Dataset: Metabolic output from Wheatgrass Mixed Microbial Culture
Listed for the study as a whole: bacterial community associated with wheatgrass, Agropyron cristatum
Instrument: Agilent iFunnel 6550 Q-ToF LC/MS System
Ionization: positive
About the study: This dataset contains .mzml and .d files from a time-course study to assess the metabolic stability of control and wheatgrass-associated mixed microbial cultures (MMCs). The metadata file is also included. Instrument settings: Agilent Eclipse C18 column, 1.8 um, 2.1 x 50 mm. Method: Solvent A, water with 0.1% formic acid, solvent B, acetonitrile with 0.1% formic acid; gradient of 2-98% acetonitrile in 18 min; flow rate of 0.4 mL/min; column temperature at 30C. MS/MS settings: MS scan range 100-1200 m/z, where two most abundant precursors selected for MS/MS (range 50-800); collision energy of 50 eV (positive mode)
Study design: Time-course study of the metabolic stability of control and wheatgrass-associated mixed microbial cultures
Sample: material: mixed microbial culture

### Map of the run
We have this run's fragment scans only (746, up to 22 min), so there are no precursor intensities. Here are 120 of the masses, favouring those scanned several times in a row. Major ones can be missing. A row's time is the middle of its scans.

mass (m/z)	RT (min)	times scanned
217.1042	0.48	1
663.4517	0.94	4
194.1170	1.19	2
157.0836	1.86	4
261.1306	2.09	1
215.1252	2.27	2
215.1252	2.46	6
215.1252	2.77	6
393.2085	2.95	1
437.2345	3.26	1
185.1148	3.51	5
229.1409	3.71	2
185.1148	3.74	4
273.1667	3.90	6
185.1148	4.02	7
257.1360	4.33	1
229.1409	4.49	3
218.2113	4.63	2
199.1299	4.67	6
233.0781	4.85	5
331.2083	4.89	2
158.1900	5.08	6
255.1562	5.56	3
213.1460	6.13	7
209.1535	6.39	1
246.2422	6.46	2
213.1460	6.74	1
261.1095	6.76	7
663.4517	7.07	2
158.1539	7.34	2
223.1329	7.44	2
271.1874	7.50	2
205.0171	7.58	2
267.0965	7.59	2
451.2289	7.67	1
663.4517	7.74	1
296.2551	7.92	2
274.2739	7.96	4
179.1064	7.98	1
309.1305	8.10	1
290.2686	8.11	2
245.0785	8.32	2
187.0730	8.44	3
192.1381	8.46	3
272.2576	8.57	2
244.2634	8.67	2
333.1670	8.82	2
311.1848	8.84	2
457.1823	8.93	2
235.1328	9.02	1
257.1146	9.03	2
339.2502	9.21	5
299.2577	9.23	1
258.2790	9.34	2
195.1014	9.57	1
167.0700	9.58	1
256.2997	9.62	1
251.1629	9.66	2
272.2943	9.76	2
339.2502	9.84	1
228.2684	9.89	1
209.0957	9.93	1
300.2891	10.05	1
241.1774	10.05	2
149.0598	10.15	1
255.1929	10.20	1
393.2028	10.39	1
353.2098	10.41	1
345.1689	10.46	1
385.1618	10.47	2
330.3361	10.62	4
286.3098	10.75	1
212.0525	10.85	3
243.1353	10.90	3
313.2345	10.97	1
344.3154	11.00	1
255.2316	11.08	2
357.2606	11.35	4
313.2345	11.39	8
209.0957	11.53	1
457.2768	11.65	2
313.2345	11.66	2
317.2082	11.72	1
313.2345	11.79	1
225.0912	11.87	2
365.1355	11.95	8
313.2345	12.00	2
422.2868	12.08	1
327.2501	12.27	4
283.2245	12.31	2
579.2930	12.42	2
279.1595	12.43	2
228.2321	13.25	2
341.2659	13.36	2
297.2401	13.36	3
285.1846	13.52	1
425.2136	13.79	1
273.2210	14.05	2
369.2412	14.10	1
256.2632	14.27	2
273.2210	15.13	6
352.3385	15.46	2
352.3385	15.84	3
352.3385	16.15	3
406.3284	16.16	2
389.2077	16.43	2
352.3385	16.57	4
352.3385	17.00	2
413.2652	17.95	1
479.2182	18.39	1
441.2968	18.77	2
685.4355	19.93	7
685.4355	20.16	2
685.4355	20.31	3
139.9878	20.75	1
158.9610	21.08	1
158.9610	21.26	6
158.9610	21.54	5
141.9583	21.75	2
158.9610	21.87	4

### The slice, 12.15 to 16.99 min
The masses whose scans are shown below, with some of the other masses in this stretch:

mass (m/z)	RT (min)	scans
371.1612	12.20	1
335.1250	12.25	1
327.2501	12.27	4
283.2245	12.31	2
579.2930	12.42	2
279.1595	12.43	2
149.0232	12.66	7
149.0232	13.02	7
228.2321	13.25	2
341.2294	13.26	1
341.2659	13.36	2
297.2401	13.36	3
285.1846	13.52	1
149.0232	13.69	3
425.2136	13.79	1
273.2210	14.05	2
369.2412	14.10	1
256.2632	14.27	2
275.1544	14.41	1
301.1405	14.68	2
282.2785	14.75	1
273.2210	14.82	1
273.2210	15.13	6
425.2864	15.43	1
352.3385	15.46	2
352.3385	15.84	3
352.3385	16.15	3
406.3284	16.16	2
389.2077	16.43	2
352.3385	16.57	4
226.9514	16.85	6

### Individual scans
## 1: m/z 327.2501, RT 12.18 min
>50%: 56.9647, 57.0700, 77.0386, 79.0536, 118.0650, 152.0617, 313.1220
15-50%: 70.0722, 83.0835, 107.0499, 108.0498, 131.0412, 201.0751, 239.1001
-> Low-mass fragments fit 118.0650 C8H8N+, 79.0536 C6H7+, 77.0386 C6H5+, 57.0700 C4H9+.

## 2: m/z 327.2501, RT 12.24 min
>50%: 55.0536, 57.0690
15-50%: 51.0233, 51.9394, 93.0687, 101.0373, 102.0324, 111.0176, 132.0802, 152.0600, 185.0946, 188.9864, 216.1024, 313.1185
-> Low-mass fragments fit 132.0802 C9H10N+, 55.0536 C4H7+, 51.0233 C4H3+.

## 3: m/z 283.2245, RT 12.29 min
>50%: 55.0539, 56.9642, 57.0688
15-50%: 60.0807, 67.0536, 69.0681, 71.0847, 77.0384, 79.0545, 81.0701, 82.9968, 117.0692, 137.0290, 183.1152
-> Low-mass fragments fit 81.0701 C6H9+, 79.0545 C6H7+, 77.0384 C6H5+, 71.0847 C5H11+, 67.0536 C5H7+, 60.0807 C3H10N+, 55.0539 C4H7+.

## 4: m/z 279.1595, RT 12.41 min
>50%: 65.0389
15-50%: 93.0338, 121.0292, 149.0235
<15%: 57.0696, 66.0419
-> Likely formula C16H22O4 ([M+H]+, ion C16H23O4+). Estimated probability 0.99.
Fragment ions:
57.0696 C4H9+
65.0389 C5H5+
93.0338 C6H5O+
121.0292 C7H5O2+
149.0235 C8H5O3+

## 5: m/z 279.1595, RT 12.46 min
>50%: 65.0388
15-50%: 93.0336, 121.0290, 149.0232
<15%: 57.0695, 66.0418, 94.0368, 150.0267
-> Likely formula C16H22O4 ([M+H]+, ion C16H23O4+). Estimated probability 0.99.
Fragment ions:
57.0695 C4H9+
65.0388 C5H5+
93.0336 C6H5O+
121.0290 C7H5O2+
149.0232 C8H5O3+

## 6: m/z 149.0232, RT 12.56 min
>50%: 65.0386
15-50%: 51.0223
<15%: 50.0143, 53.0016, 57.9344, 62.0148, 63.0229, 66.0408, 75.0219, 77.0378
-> Ion formula C8H5O3+; adduct and structure open. Estimated probability 1.00.
Fragment ions:
51.0223 C4H3+ (loss of C4H2O3)
53.0016 C3HO+ (loss of C5H4O2)
63.0229 C5H3+ (loss of C3H2O3)
65.0386 C5H5+ (loss of C3O3)
77.0378 C6H5+ (loss of C2O3)

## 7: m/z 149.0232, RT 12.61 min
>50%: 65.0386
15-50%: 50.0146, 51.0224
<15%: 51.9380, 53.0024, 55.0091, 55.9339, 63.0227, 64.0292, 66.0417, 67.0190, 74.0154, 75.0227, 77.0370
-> Ion formula C8H5O3+; adduct and structure open. Estimated probability 1.00.
Fragment ions:
50.0146 C4H2+•
51.0224 C4H3+ (loss of C4H2O3)
53.0024 C3HO+ (loss of C5H4O2)
63.0227 C5H3+ (loss of C3H2O3)
65.0386 C5H5+ (loss of C3O3)

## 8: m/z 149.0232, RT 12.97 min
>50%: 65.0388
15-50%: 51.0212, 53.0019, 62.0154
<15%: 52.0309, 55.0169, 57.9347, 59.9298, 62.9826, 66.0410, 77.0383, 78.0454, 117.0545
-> Ion formula C8H5O3+; adduct and structure open. Estimated probability 1.00.
Fragment ions:
53.0019 C3HO+ (loss of C5H4O2)
65.0388 C5H5+ (loss of C3O3)
77.0383 C6H5+ (loss of C2O3)

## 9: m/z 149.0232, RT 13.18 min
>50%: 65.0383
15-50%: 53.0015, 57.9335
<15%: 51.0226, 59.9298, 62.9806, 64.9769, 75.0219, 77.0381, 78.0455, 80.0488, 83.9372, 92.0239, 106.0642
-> Ion formula C8H5O3+; adduct and structure open. Estimated probability 1.00.
Fragment ions:
51.0226 C4H3+ (loss of C4H2O3)
53.0015 C3HO+ (loss of C5H4O2)
65.0383 C5H5+ (loss of C3O3)
77.0381 C6H5+ (loss of C2O3)

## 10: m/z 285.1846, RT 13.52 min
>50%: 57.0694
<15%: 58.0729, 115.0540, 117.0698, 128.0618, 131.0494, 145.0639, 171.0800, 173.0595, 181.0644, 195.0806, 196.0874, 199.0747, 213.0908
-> Likely formula C19H24O2 ([M+H]+, ion C19H25O2+). Estimated probability 0.95.
Fragment ions:
57.0694 C4H9+
115.0540 C9H7+
117.0698 C9H9+
131.0494 C9H7O+
145.0639 C10H9O+
171.0800 C12H11O+
173.0595 C11H9O2+
199.0747 C13H11O2+ (loss of C6H14)
213.0908 C14H13O2+ (loss of C5H12)

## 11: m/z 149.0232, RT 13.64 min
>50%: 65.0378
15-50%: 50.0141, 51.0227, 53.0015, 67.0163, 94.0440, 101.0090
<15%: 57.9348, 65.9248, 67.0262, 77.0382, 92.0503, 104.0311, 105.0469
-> Ion formula C8H5O3+; adduct and structure open. Estimated probability 0.91.
Fragment ions:
50.0141 C4H2+•
51.0227 C4H3+ (loss of C4H2O3)
53.0015 C3HO+ (loss of C5H4O2)
65.0378 C5H5+ (loss of C3O3)
77.0382 C6H5+ (loss of C2O3)

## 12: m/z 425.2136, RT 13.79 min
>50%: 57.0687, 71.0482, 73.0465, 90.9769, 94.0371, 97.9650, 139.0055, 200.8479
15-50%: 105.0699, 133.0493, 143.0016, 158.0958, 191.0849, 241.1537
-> Low-mass fragments fit 158.0958 C11H12N+, 105.0699 C8H9+.

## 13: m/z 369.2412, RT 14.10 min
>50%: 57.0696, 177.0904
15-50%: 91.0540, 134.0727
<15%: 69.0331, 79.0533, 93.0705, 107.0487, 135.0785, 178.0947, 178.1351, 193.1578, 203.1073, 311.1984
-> Ranked ion formulas (unconfirmed): C22H34NaO3+ 0.21. Low-mass fragments fit 93.0705 C7H9+, 91.0540 C7H7+, 79.0533 C6H7+, 57.0696 C4H9+. Commonly read as 91.0540 (benzyl or tropylium), though other structures fit.

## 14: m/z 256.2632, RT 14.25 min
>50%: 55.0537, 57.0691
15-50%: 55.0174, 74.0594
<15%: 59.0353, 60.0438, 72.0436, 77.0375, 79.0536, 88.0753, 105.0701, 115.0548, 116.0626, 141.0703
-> Likely formula C16H33NO ([M+H]+, ion C16H34NO+). Estimated probability 0.96.
Candidates for C16H33NO [M+H]+, with the chance of each:
0.08 Palmitamide, CCCCCCCCCCCCCCCC(N)=O
0.92 something else
Fragment ions:
55.0174 C3H3O+
55.0537 C4H7+
57.0691 C4H9+
60.0438 C2H6NO+
72.0436 C3H6NO+
74.0594 C3H8NO+
79.0536 C6H7+
88.0753 C4H10NO+

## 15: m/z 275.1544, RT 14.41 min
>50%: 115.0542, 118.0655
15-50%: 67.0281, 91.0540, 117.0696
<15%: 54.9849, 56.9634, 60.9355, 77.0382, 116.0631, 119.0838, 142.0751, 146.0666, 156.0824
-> Likely formula C19H18N2 ([M+H]+, ion C19H19N2+). Estimated probability 0.88.
Fragment ions:
67.0281 C3H3N2+
77.0382 C6H5+
91.0540 C7H7+
115.0542 C9H7+
117.0696 C9H9+
118.0655 C8H8N+

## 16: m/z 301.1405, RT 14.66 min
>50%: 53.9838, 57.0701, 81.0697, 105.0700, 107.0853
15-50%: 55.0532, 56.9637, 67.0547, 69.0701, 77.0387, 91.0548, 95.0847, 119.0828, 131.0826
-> Likely formula C16H22O4 ([M+Na]+, ion C16H22NaO4+). Estimated probability 0.91.
Candidates for C16H22O4 [M+Na]+, with the chance of each:
0.04 [4-(3-methylbutanoyloxy)phenyl] 3-methylbutanoate, CC(C)CC(=O)Oc1ccc(OC(=O)CC(C)C)cc1
0.03 [2-(3-methylbutanoyloxy)phenyl] 3-methylbutanoate, CC(C)CC(=O)Oc1ccccc1OC(=O)CC(C)C
0.03 [2-(3-methylbutanoyloxy)phenyl] pentanoate, CCCCC(=O)Oc1ccccc1OC(=O)CC(C)C
0.90 something else
Fragment ions:
55.0532 C4H7+
57.0701 C4H9+
67.0547 C5H7+
69.0701 C5H9+
77.0387 C6H5+
81.0697 C6H9+
91.0548 C7H7+
95.0847 C7H11+
105.0700 C8H9+
107.0853 C8H11+

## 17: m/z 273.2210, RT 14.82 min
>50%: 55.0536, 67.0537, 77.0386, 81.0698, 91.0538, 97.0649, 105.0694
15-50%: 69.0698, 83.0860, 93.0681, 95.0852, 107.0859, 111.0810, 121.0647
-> Likely formula C19H28O ([M+H]+, ion C19H29O+). Estimated probability 0.91.
Fragment ions:
55.0536 C4H7+
67.0537 C5H7+
69.0698 C5H9+
77.0386 C6H5+
81.0698 C6H9+
83.0860 C6H11+
91.0538 C7H7+
95.0852 C7H11+
97.0649 C6H9O+
105.0694 C8H9+
107.0859 C8H11+
111.0810 C7H11O+
121.0647 C8H9O+

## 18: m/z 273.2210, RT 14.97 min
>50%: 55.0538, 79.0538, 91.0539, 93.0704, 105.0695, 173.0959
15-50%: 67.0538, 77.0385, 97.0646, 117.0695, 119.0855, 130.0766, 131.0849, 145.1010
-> Likely formula C19H28O ([M+H]+, ion C19H29O+). Estimated probability 0.93.
Fragment ions:
55.0538 C4H7+
67.0538 C5H7+
77.0385 C6H5+
79.0538 C6H7+
91.0539 C7H7+
93.0704 C7H9+
97.0646 C6H9O+
105.0695 C8H9+
117.0695 C9H9+
119.0855 C9H11+
130.0766 C10H10+•
131.0849 C10H11+
145.1010 C11H13+
173.0959 C12H13O+

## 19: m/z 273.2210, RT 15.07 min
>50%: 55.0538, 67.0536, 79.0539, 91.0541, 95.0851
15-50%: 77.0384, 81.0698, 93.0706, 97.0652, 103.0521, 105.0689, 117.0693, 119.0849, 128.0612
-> Likely formula C19H28O ([M+H]+, ion C19H29O+). Estimated probability 0.92.
Fragment ions:
55.0538 C4H7+
67.0536 C5H7+
77.0384 C6H5+
79.0539 C6H7+
81.0698 C6H9+
91.0541 C7H7+
93.0706 C7H9+
95.0851 C7H11+
97.0652 C6H9O+
105.0689 C8H9+
117.0693 C9H9+
119.0849 C9H11+
128.0612 C10H8+•

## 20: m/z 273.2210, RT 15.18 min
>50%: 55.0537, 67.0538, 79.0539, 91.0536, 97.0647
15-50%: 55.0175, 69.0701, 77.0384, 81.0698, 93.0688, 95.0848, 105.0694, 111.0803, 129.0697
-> Ion formula C19H29O+; adduct and structure open. Estimated probability 1.00.
Fragment ions:
55.0175 C3H3O+
55.0537 C4H7+
67.0538 C5H7+
69.0701 C5H9+
77.0384 C6H5+
79.0539 C6H7+
81.0698 C6H9+
91.0536 C7H7+
93.0688 C7H9+
95.0848 C7H11+
97.0647 C6H9O+
105.0694 C8H9+
111.0803 C7H11O+
129.0697 C10H9+

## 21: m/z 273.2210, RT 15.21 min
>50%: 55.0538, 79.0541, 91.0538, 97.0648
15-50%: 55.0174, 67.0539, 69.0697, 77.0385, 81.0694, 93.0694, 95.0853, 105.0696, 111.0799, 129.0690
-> Ion formula C19H29O+; adduct and structure open. Estimated probability 1.00.
Fragment ions:
55.0174 C3H3O+
55.0538 C4H7+
67.0539 C5H7+
69.0697 C5H9+
77.0385 C6H5+
79.0541 C6H7+
81.0694 C6H9+
91.0538 C7H7+
93.0694 C7H9+
95.0853 C7H11+
97.0648 C6H9O+
105.0696 C8H9+
111.0799 C7H11O+
129.0690 C10H9+

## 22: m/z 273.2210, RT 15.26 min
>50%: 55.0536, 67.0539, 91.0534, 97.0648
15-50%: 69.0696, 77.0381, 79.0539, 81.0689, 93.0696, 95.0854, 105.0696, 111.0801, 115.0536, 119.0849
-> Likely formula C19H28O ([M+H]+, ion C19H29O+). Estimated probability 0.95.
Fragment ions:
55.0536 C4H7+
67.0539 C5H7+
69.0696 C5H9+
77.0381 C6H5+
79.0539 C6H7+
81.0689 C6H9+
91.0534 C7H7+
93.0696 C7H9+
95.0854 C7H11+
97.0648 C6H9O+
105.0696 C8H9+
111.0801 C7H11O+
115.0536 C9H7+
119.0849 C9H11+

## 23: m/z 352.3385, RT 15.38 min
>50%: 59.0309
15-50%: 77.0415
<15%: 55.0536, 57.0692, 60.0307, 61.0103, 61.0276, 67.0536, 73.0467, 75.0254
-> Low-mass fragments fit 57.0692 C4H9+, 55.0536 C4H7+.

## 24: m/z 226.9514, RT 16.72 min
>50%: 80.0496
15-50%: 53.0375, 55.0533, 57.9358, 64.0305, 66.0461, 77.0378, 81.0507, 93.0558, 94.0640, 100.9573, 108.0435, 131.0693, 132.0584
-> No annotation.

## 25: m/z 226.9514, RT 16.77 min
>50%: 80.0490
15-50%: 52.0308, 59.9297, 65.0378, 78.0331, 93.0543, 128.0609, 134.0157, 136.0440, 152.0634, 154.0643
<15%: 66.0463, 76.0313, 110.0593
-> No annotation.

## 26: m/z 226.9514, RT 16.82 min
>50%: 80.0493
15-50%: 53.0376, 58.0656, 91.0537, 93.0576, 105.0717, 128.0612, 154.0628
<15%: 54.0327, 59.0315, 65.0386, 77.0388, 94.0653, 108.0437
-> Unknown.

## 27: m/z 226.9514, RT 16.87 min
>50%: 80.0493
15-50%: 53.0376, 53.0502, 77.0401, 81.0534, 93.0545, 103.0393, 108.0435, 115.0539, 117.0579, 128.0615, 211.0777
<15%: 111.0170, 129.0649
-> Unassigned.

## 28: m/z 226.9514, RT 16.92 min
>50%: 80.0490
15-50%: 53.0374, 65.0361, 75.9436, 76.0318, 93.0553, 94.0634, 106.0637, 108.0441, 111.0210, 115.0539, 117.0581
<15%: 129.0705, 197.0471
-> Not annotated.

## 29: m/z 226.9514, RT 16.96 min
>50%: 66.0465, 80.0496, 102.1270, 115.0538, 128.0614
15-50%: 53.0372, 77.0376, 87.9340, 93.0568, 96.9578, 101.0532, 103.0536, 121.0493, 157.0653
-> No confident match or formula.

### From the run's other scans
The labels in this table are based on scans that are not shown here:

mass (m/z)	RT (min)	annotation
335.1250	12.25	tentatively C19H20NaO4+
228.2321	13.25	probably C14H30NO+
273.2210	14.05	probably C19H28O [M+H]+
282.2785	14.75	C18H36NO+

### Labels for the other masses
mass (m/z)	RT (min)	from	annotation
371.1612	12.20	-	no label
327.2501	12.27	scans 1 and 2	no label
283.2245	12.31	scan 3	no label
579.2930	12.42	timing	probably [2M+Na]+ of the molecule that gives 279.1595 (C16H22O4)
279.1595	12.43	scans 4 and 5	probably C16H22O4 [M+H]+
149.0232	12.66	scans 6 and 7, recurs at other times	C8H5O3+ (perhaps background, or a peak's tail)
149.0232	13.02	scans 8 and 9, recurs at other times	C8H5O3+ (perhaps background, or a peak's tail)
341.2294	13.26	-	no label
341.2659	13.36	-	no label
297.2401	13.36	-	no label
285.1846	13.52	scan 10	probably C19H24O2 [M+H]+
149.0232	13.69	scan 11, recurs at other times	C8H5O3+ (perhaps background, or a peak's tail)
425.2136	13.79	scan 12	no label
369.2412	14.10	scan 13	no label
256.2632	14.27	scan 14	probably C16H33NO [M+H]+
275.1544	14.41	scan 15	probably C19H18N2 [M+H]+
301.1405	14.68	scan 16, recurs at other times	probably C16H22O4 [M+Na]+ (perhaps background, or a peak's tail)
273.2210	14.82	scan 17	probably C19H28O [M+H]+
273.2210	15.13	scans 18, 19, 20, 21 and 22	probably C19H28O [M+H]+
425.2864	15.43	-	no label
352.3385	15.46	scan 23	no label
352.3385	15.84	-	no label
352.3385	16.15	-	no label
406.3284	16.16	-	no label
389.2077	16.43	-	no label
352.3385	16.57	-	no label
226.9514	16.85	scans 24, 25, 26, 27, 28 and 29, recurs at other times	no label (perhaps background, or a peak's tail)

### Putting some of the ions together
- At 12.43 min, 2 masses probably come from one molecule, C16H22O4: 279.1595 [M+H]+ and 579.2930 [2M+Na]+.